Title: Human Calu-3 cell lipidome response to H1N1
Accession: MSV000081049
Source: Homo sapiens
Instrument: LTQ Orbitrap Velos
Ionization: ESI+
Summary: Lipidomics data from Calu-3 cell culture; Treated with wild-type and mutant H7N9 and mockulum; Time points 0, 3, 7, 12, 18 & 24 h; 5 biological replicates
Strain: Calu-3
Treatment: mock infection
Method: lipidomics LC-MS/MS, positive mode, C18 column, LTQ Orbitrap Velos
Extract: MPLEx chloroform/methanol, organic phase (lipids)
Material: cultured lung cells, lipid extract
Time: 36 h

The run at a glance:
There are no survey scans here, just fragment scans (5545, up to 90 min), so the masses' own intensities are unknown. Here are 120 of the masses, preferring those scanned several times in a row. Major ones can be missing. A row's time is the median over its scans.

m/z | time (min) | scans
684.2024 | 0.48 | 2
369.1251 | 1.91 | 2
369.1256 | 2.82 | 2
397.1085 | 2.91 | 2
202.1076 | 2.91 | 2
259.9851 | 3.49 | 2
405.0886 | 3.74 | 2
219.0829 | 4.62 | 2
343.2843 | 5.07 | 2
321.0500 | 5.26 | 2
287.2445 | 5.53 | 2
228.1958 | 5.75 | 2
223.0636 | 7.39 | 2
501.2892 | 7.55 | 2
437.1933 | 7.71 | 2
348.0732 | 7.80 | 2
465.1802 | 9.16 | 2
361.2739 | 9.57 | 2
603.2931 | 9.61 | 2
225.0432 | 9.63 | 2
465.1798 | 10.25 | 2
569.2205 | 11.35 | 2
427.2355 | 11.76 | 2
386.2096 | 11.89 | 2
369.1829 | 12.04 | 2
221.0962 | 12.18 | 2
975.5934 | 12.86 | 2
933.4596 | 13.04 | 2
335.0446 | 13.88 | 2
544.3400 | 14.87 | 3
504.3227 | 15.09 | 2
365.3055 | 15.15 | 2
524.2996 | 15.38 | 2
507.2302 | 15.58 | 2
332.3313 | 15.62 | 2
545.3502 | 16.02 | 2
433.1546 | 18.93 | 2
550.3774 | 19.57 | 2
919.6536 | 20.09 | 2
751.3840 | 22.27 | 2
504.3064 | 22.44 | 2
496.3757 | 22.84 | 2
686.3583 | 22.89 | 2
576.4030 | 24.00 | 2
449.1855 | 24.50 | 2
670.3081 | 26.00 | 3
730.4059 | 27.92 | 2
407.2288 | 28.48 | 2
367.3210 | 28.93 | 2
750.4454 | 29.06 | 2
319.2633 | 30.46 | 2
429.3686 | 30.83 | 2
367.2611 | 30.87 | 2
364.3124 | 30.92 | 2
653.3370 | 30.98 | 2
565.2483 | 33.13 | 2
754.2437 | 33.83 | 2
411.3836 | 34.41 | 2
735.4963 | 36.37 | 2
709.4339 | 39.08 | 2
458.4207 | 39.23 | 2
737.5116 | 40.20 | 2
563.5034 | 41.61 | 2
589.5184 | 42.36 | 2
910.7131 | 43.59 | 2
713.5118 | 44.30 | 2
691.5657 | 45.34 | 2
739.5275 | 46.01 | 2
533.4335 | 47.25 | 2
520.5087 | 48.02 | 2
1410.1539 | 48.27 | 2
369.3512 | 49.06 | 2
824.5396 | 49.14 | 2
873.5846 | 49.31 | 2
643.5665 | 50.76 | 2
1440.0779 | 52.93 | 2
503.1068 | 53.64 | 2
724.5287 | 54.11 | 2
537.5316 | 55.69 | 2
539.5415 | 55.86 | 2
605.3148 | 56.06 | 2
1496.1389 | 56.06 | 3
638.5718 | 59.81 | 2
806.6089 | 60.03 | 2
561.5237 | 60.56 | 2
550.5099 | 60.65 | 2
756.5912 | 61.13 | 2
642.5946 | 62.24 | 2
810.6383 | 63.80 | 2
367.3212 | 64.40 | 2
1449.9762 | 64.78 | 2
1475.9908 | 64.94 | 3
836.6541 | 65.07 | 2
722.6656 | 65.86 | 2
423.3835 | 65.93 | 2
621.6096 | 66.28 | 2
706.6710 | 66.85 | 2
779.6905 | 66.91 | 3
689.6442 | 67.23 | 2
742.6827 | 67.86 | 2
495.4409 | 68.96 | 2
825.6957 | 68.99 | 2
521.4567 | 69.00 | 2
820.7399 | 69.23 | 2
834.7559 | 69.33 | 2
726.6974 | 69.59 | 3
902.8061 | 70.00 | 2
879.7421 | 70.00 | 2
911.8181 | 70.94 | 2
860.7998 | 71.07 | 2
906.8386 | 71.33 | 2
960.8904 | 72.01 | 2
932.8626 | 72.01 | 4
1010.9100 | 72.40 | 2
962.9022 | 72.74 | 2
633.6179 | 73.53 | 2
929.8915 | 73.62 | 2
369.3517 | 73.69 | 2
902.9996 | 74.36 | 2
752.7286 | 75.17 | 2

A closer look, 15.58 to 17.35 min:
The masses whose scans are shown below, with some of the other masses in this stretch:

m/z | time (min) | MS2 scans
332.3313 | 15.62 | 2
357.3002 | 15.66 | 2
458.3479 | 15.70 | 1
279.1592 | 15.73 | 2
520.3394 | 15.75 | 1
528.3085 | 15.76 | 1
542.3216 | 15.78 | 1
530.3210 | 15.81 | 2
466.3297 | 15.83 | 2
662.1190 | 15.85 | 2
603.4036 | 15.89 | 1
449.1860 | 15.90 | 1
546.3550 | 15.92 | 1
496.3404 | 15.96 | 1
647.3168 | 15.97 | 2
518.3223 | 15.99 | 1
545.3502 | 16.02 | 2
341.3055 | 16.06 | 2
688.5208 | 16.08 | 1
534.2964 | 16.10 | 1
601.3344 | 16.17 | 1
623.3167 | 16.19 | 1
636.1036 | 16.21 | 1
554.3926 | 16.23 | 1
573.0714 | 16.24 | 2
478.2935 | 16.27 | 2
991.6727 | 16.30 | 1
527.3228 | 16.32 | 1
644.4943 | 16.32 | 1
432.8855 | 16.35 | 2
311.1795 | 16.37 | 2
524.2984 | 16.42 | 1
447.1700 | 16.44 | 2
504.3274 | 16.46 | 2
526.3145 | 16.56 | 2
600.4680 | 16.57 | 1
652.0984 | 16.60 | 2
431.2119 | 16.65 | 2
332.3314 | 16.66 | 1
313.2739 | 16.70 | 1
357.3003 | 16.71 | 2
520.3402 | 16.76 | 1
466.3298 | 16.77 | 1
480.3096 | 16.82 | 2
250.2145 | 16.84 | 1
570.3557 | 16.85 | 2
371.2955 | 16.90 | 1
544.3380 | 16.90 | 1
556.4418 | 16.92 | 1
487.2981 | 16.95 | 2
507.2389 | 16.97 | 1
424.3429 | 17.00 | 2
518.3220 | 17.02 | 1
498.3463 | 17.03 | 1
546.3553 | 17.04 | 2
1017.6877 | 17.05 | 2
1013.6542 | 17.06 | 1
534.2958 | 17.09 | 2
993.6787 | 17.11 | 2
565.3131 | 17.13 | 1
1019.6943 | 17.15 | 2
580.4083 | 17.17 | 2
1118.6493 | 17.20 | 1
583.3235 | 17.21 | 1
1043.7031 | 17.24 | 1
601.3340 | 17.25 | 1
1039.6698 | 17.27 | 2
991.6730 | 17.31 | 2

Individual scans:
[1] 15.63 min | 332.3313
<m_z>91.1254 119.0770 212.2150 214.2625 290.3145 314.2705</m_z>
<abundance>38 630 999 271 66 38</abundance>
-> Ion formula C23H42N+; adduct and structure open. A better scan would help confirm this.

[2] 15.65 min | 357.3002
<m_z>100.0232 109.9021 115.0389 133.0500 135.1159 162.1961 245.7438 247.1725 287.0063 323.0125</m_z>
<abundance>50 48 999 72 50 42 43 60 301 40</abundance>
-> C21H41O4+; most likely C21H40O4 as [M+H]+. No structure assigned. (p = 0.95) Class: Fatty Acyls.

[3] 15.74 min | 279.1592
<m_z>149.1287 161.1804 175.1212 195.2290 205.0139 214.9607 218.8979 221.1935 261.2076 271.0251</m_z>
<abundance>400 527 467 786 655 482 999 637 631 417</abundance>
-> Ion formula C16H23O4+; adduct and structure open. A better scan would help confirm this.

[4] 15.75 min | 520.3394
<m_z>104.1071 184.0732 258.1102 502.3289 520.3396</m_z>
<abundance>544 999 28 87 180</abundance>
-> Fragment formulas: 184.0732 C5H15NO4P+, 104.1071 C5H14NO+. Level 3: LPC 18:2 | C26H50NO7P | [M+H]+.

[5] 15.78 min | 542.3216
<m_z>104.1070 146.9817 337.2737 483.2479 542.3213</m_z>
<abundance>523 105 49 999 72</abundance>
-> Appears at about the same time as scan 4, and together they fit one molecule, C26H50NO7P, as [M+H]+ there and [M+Na]+ here. That would make the ion C26H50NNaO7P+.

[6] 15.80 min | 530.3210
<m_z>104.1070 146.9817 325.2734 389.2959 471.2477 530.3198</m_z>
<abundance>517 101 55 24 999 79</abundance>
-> Mass differences fit C3H9N to 471.2477. Assigned product ions: 471.2477 C22H41NaO7P+, 104.1070 C5H14NO+. C25H50NNaO7P+; most likely C25H50NO7P as [M+Na]+. No structure assigned. (p = 0.99) Class: Glycerophospholipids.

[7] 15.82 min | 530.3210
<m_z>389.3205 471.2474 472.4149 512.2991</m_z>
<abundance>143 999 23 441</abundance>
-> Mass differences fit C3H9N to 471.2474. C25H50NNaO7P+; most likely C25H50NO7P as [M+Na]+. No structure assigned. (p = 0.92) Class: Glycerophospholipids. A better scan would help confirm this.

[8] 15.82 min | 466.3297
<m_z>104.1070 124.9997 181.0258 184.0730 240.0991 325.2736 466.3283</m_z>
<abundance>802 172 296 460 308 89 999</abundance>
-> Fragments: 184.0730 C5H15NO4P+, 104.1070 C5H14NO+. C23H49NO6P+; most likely C23H48NO6P as [M+H]+. No structure assigned. (p = 0.97) Class: Glycerophospholipids.

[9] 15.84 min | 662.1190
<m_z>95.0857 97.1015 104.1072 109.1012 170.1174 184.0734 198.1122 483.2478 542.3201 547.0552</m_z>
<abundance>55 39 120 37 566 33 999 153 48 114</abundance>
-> By mass alone: 170.1174 C9H16NO2+, 104.1072 C5H14NO+, 95.0857 C7H11+. Tentative formulas, best first: C25H28NO20+ 0.20. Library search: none.

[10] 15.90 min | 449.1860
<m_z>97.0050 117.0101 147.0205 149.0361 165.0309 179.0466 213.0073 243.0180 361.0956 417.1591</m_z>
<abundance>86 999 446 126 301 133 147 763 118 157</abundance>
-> Mass differences fit CH4O to 417.1591. Assigned product ions: 243.0180 C6H13O6P2+, 165.0309 C5H10O4P+, 147.0205 C5H8O3P+. Best ion formula, uncertain: C20H35O7P2+. (p = 0.58)

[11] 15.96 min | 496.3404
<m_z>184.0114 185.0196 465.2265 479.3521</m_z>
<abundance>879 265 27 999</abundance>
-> Ion formula C24H51NO7P+; adduct and structure open. This ion alone may not settle the call.

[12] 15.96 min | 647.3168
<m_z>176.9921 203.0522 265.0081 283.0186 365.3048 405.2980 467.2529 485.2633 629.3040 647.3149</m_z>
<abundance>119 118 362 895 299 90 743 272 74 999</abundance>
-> Mass differences fit C6H10O5 to 485.2633, C6H12O6 to 467.2529. Peaks explained: 467.2529 C23H41NaO6P+, 365.3048 C23H41O3+, 283.0186 C6H13NaO9P+, 265.0081 C6H11NaO8P+. Likely the lipid LPI 20:2 (C29H53O12P, [M+Na]+). (p = 0.77)

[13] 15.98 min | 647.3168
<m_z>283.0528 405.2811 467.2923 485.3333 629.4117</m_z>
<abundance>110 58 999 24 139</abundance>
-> Likely the lipid LPI 20:2 (C29H53O12P, [M+Na]+). A better scan would help confirm this. (p = 0.72)

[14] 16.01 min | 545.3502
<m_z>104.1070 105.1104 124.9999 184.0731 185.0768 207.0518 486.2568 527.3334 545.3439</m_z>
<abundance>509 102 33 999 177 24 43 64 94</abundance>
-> Best ion formula, uncertain: C31H50N2O4P+. This ion alone may not settle the call. (p = 0.59)

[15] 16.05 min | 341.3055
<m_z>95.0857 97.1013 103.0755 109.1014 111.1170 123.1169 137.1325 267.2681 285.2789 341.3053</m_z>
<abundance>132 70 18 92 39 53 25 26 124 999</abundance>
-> Ion formula C21H41O3+; adduct and structure open. (p = 1.00) Class: Glycerolipids.

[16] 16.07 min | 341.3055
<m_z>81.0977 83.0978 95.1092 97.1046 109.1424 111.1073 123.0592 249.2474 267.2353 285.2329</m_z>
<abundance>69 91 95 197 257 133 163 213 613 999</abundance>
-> Ion formula C21H41O3+; adduct and structure open. A better scan would help confirm this.

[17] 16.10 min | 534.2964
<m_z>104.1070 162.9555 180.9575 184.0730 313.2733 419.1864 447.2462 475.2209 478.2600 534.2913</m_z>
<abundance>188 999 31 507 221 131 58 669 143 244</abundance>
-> Peaks explained: 475.2209 C21H41KO7P+, 313.2733 C19H37O3+, 162.9555 C2H5KO4P+. A weak lead: LPC 16:0, C24H50NO7P, [M+K]+. (p = 0.61)

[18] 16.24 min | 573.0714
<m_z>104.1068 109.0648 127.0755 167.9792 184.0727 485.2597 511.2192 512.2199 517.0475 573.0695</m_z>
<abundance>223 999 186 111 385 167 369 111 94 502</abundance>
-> By mass alone: 127.0755 C7H11O2+, 109.0648 C7H9O+, 104.1068 C5H14NO+. Possible markers: 104.1068 (choline). Formula: undetermined. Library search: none.

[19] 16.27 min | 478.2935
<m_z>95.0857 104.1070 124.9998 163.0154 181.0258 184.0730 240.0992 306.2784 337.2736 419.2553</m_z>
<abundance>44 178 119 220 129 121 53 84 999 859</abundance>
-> Assigned ions: 419.2553 C21H40O6P+, 337.2736 C21H37O3+, 163.0154 C5H8O4P+. Ion formula C23H45NO7P+; adduct and structure open. (p = 1.00) Class: Glycerophospholipids.

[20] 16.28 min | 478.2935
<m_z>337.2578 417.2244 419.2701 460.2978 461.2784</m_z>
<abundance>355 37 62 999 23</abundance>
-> Best ion formula, uncertain: C23H45NO7P+. Much of the strong signal is not assigned to this ion.

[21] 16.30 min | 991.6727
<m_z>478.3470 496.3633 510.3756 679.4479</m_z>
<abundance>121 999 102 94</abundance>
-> A weak lead: LPC 16:0 or its isomer PC O-16:0, C24H50NO7P, [2M+H]+. This ion alone may not settle the call. (p = 0.55)

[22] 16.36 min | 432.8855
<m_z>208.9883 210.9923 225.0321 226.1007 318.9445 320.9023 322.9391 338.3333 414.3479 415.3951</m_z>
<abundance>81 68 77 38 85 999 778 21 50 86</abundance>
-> Likely inorganic or metal-containing ion. A better scan would help confirm this. (p = 0.78)

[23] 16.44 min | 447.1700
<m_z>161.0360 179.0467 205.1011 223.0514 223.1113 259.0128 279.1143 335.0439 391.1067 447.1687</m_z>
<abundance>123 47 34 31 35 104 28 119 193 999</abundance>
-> Mass differences fit C4H8 to 391.1067. Formula: undetermined. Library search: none.

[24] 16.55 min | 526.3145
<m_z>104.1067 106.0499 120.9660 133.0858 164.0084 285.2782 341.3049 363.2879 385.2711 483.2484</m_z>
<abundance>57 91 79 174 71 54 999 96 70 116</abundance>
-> Fragments: 385.2711 C18H42O6P+, 341.3049 C21H41O3+, 133.0858 C6H13O3+, 106.0499 C3H8NO3+. C24H48NO9P, [M+H]+: LPS 18:0 or an isomer (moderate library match). (lysophosphatidylserine)

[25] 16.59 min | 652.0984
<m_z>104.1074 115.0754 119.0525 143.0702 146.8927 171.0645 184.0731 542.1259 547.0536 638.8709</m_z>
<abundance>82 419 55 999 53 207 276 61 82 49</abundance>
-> By mass alone: 143.0702 C7H11O3+, 115.0754 C6H11O2+, 104.1074 C5H14NO+. Formula: undetermined. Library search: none.

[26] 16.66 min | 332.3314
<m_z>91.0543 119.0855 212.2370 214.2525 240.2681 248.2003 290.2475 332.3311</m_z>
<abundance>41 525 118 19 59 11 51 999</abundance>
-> Fragment formulas: 240.2681 C16H34N+, 212.2370 C14H30N+, 119.0855 C9H11+, 91.0543 C7H7+. Ion formula C23H42N+; adduct and structure open. (p = 1.00) Class: Benzene and substituted derivatives.

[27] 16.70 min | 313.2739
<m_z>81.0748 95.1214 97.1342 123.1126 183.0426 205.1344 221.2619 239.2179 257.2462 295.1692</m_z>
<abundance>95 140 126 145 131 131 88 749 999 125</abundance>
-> Ion formula C19H37O3+; adduct and structure open.

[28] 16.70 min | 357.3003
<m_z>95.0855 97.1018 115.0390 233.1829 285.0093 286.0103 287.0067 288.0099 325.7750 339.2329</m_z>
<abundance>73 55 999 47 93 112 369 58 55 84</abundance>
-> Assigned ions: 115.0390 C5H7O3+, 95.0855 C7H11+. Best ion formula, uncertain: C21H41O4+. (p = 0.73) Class: Fatty Acyls.

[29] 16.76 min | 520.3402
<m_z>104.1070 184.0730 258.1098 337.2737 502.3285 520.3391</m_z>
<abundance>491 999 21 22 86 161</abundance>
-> Fragment formulas: 502.3285 C26H49NO6P+, 184.0730 C5H15NO4P+, 104.1070 C5H14NO+. Level 3: LPC 18:2 | C26H50NO7P | [M+H]+.

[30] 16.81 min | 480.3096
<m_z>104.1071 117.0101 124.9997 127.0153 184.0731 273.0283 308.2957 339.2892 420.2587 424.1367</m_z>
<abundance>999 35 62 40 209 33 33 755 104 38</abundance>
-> Peaks explained: 339.2892 C21H39O3+, 104.1071 C5H14NO+. Ion formula C23H47NO7P+; adduct and structure open. (p = 1.00) Class: Glycerophospholipids.

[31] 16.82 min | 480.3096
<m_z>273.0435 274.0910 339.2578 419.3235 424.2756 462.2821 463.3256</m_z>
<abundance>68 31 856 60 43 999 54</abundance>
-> Ion formula C23H47NO7P+; adduct and structure open. A better scan would help confirm this. Much of the strong signal is not assigned to this ion.

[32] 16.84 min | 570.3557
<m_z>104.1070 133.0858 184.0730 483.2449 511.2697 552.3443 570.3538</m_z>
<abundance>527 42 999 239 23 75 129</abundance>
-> Peaks explained: 552.3443 C30H51NO6P+, 184.0730 C5H15NO4P+, 104.1070 C5H14NO+. Fragments are those of a lysophosphatidylcholine. Mass fits LPC 22:5, C30H52NO7P, as [M+H]+. The chain is known only by its carbons and double bonds.

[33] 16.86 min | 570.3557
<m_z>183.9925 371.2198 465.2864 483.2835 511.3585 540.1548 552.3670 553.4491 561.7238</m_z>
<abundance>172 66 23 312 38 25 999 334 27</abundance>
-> Ion formula C30H53NO7P+; adduct and structure open. A better scan would help confirm this. Much of the strong signal is not assigned to this ion.

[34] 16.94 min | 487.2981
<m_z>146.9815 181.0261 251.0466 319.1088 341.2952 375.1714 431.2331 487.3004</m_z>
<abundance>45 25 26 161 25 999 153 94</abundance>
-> Peaks explained: 431.2331 C25H36O4P+, 375.1714 C21H28O4P+, 319.1088 C17H20O4P+. C29H44O4P+; most likely C29H43O4P as [M+H]+. No structure assigned. (p = 0.90). Class: Organic phosphoric acids and derivatives.
Possible structures for C29H43O4P [M+H]+ (probability): 0.46 CC(C)(C)c1cc2c(c(C(C)(C)C)c1)OP(=O)(O)Oc1c(cc(C(C)(C)C)cc1C(C)(C)C)C2; 0.04 CC(C)(C)c1ccc2c(C(C)(C)C)c1Cc1c(C(C)(C)C)ccc(c1C(C)(C)C)OP(=O)(O)O2; 0.04 COP1(=O)Oc2c(cc(C(C)(C)C)cc2C(C)(C)C)-c2cc(C(C)(C)C)cc(C(C)(C)C)c2O1; 0.04 CC(C)(C)c1cc2c(c(C(C)(C)C)c1)Cc1c(cc(C(C)(C)C)cc1C(C)(C)C)OP(=O)(O)O2; 0.42 something else

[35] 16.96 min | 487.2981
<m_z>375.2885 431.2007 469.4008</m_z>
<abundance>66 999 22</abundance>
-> Ion formula C29H44O4P+; adduct and structure open. A better scan would help confirm this. Much of the strong signal is not assigned to this ion.

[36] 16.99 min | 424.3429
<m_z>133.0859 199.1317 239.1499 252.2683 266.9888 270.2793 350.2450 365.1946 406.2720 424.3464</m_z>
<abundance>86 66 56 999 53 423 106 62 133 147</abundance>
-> Tentative formulas, best first: C25H46NO4+ 0.69. Top candidate: [M+H]+ of C25H45NO4. Assuming C25H46NO4+: assigned ions: 270.2793 C17H36NO+, 252.2683 C17H34N+. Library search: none.

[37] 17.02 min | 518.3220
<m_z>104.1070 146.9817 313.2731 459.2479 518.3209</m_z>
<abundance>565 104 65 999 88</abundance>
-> Peaks explained: 459.2479 C21H41NaO7P+, 313.2731 C19H37O3+, 146.9817 C2H5NaO4P+, 104.1070 C5H14NO+. [M+Na]+ of LPC 16:0, C24H50NO7P. (p = 0.97)

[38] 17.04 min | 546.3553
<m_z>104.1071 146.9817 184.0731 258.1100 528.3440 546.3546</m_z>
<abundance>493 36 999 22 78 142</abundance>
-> Fragments: 528.3440 C28H51NO6P+, 184.0731 C5H15NO4P+, 104.1071 C5H14NO+. C28H53NO7P+; most likely C28H52NO7P as [M+H]+. No structure assigned. (p = 0.99) Class: Glycerophospholipids.

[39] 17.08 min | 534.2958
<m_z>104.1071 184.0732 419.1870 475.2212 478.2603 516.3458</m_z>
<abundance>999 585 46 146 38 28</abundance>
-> Appears at about the same time as scan 37, and together they fit one molecule, C24H50NO7P, as [M+Na]+ there and [M+K]+ here. Mass differences fit C3H9N to 475.2212. Peaks explained: 475.2212 C21H41KO7P+, 104.1071 C5H14NO+. A weak lead: LPC 16:0, C24H50NO7P, [M+K]+. (p = 0.53)

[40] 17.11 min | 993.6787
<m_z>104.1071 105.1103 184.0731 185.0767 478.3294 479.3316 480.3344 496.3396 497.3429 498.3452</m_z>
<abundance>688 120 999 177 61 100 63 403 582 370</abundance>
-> Best ion formula, uncertain: C48H101N2O14P2+. The selected precursor is its M+2 isotope peak. (p = 0.59)

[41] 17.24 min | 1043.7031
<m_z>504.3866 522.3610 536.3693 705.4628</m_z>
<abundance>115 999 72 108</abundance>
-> Best ion formula, uncertain: C52H105N2O14P2+. Much of the strong signal is not assigned to this ion.

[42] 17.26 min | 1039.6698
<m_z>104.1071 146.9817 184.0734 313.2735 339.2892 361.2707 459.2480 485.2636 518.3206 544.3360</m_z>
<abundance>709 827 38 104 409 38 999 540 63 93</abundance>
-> A weak lead: LPC 18:2, C26H50NO7P, [2M+H]+. This ion alone may not settle the call. (p = 0.52)

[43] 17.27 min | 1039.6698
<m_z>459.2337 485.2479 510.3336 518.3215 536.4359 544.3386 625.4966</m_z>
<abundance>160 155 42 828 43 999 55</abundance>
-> Best ion formula, uncertain: C52H101N2O14P2+. (p = 0.85) Class: Glycerophospholipids. This ion alone may not settle the call.

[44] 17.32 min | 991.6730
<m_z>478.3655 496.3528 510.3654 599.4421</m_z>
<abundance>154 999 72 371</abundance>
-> Ion formula C48H101N2O14P2+; adduct and structure open. A better scan would help confirm this. (p = 0.96)

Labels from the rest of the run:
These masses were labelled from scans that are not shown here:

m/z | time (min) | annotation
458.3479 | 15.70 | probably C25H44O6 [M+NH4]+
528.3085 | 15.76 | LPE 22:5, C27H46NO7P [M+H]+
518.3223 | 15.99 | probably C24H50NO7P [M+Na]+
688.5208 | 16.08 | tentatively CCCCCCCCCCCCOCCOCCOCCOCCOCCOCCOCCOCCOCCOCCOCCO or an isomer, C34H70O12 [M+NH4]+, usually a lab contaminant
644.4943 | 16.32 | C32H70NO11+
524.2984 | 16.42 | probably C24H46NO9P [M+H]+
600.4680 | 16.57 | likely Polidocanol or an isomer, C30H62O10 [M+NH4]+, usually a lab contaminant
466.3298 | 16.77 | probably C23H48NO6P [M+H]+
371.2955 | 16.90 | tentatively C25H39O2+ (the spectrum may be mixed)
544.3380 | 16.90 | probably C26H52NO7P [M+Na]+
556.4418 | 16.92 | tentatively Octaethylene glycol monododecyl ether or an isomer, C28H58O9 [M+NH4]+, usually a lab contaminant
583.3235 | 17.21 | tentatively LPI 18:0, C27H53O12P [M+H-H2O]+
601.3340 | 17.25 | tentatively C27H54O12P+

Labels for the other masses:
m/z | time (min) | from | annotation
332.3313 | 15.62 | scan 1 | probably C23H42N+
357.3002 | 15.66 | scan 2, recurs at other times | probably C21H40O4 [M+H]+ (perhaps background, or a peak's tail)
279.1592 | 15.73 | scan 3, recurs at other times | probably C16H23O4+ (perhaps background, or a peak's tail)
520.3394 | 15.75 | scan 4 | LPC 18:2, C26H50NO7P [M+H]+
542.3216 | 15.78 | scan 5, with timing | probably [M+Na]+ of the molecule that gives 520.3394 (LPC 18:2)
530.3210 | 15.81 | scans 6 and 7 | probably C25H50NO7P [M+Na]+
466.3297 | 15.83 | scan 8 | probably C23H48NO6P [M+H]+
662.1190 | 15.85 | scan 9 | unlabelled
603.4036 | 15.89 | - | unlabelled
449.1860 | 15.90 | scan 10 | tentatively C20H35O7P2+
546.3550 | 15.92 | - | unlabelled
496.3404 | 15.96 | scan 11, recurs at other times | probably C24H51NO7P+ (perhaps background, or a peak's tail)
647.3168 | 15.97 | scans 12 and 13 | likely LPI 20:2, C29H53O12P [M+Na]+
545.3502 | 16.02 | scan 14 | tentatively C31H50N2O4P+
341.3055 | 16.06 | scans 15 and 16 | C21H41O3+
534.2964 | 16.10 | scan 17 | tentatively LPC 16:0, C24H50NO7P [M+K]+
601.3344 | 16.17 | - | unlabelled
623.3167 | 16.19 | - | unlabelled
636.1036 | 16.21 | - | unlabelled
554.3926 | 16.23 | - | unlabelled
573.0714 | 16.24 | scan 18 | unlabelled
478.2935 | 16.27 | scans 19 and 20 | C23H45NO7P+
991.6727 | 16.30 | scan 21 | tentatively LPC 16:0 or its isomer PC O-16:0, C24H50NO7P [2M+H]+, often an added standard
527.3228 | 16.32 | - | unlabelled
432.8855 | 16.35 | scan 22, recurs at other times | probably an inorganic or metal-containing ion (perhaps background, or a peak's tail)
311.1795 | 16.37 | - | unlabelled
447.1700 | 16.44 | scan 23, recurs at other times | unlabelled (perhaps background, or a peak's tail)
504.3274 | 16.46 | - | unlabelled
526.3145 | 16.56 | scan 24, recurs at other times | tentatively LPS 18:0 or an isomer, C24H48NO9P [M+H]+ (perhaps background, or a peak's tail)
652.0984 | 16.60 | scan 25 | unlabelled
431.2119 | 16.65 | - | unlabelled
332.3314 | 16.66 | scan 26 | C23H42N+
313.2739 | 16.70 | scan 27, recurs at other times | probably C19H37O3+ (perhaps background, or a peak's tail)
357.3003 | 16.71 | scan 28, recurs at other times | tentatively C21H41O4+ (perhaps background, or a peak's tail)
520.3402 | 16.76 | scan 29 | LPC 18:2, C26H50NO7P [M+H]+
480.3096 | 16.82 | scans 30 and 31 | C23H47NO7P+
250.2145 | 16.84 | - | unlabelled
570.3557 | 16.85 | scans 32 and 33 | LPC 22:5, C30H52NO7P [M+H]+
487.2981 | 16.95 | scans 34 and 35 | probably C29H43O4P [M+H]+
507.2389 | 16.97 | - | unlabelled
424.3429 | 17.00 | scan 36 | unlabelled
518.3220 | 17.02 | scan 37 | LPC 16:0, C24H50NO7P [M+Na]+
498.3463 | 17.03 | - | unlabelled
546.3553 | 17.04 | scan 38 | probably C28H52NO7P [M+H]+
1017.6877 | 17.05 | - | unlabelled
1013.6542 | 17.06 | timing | probably [2M+Na]+ of the molecule that gives 518.3220 (LPC 16:0)
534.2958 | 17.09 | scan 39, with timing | probably [M+K]+ of the molecule that gives 518.3220 (LPC 16:0)
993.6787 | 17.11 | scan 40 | perhaps an isotope peak of C48H101N2O14P2+
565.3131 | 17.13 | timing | probably [M+H-2H2O]+ of the molecule that gives 583.3235 (tentatively LPI 18:0)
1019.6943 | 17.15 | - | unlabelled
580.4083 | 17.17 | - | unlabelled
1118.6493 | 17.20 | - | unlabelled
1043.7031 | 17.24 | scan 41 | tentatively C52H105N2O14P2+ (the spectrum may be mixed)
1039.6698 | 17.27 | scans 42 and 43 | tentatively LPC 18:2, C26H50NO7P [2M+H]+
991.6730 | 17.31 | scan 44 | probably C48H101N2O14P2+

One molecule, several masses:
- At 15.75 min, 2 masses probably come from one molecule, LPC 18:2 (C26H50NO7P): 520.3394 [M+H]+ and 542.3216 [M+Na]+.
- At 17.02 min, 3 masses probably come from one molecule, LPC 16:0 (C24H50NO7P): 518.3220 [M+Na]+, 534.2958 [M+K]+ and 1013.6542 [2M+Na]+.
- At 17.21 min, 2 masses probably come from one molecule, tentatively LPI 18:0 (C27H53O12P): 583.3235 [M+H-H2O]+ and 565.3131 [M+H-2H2O]+.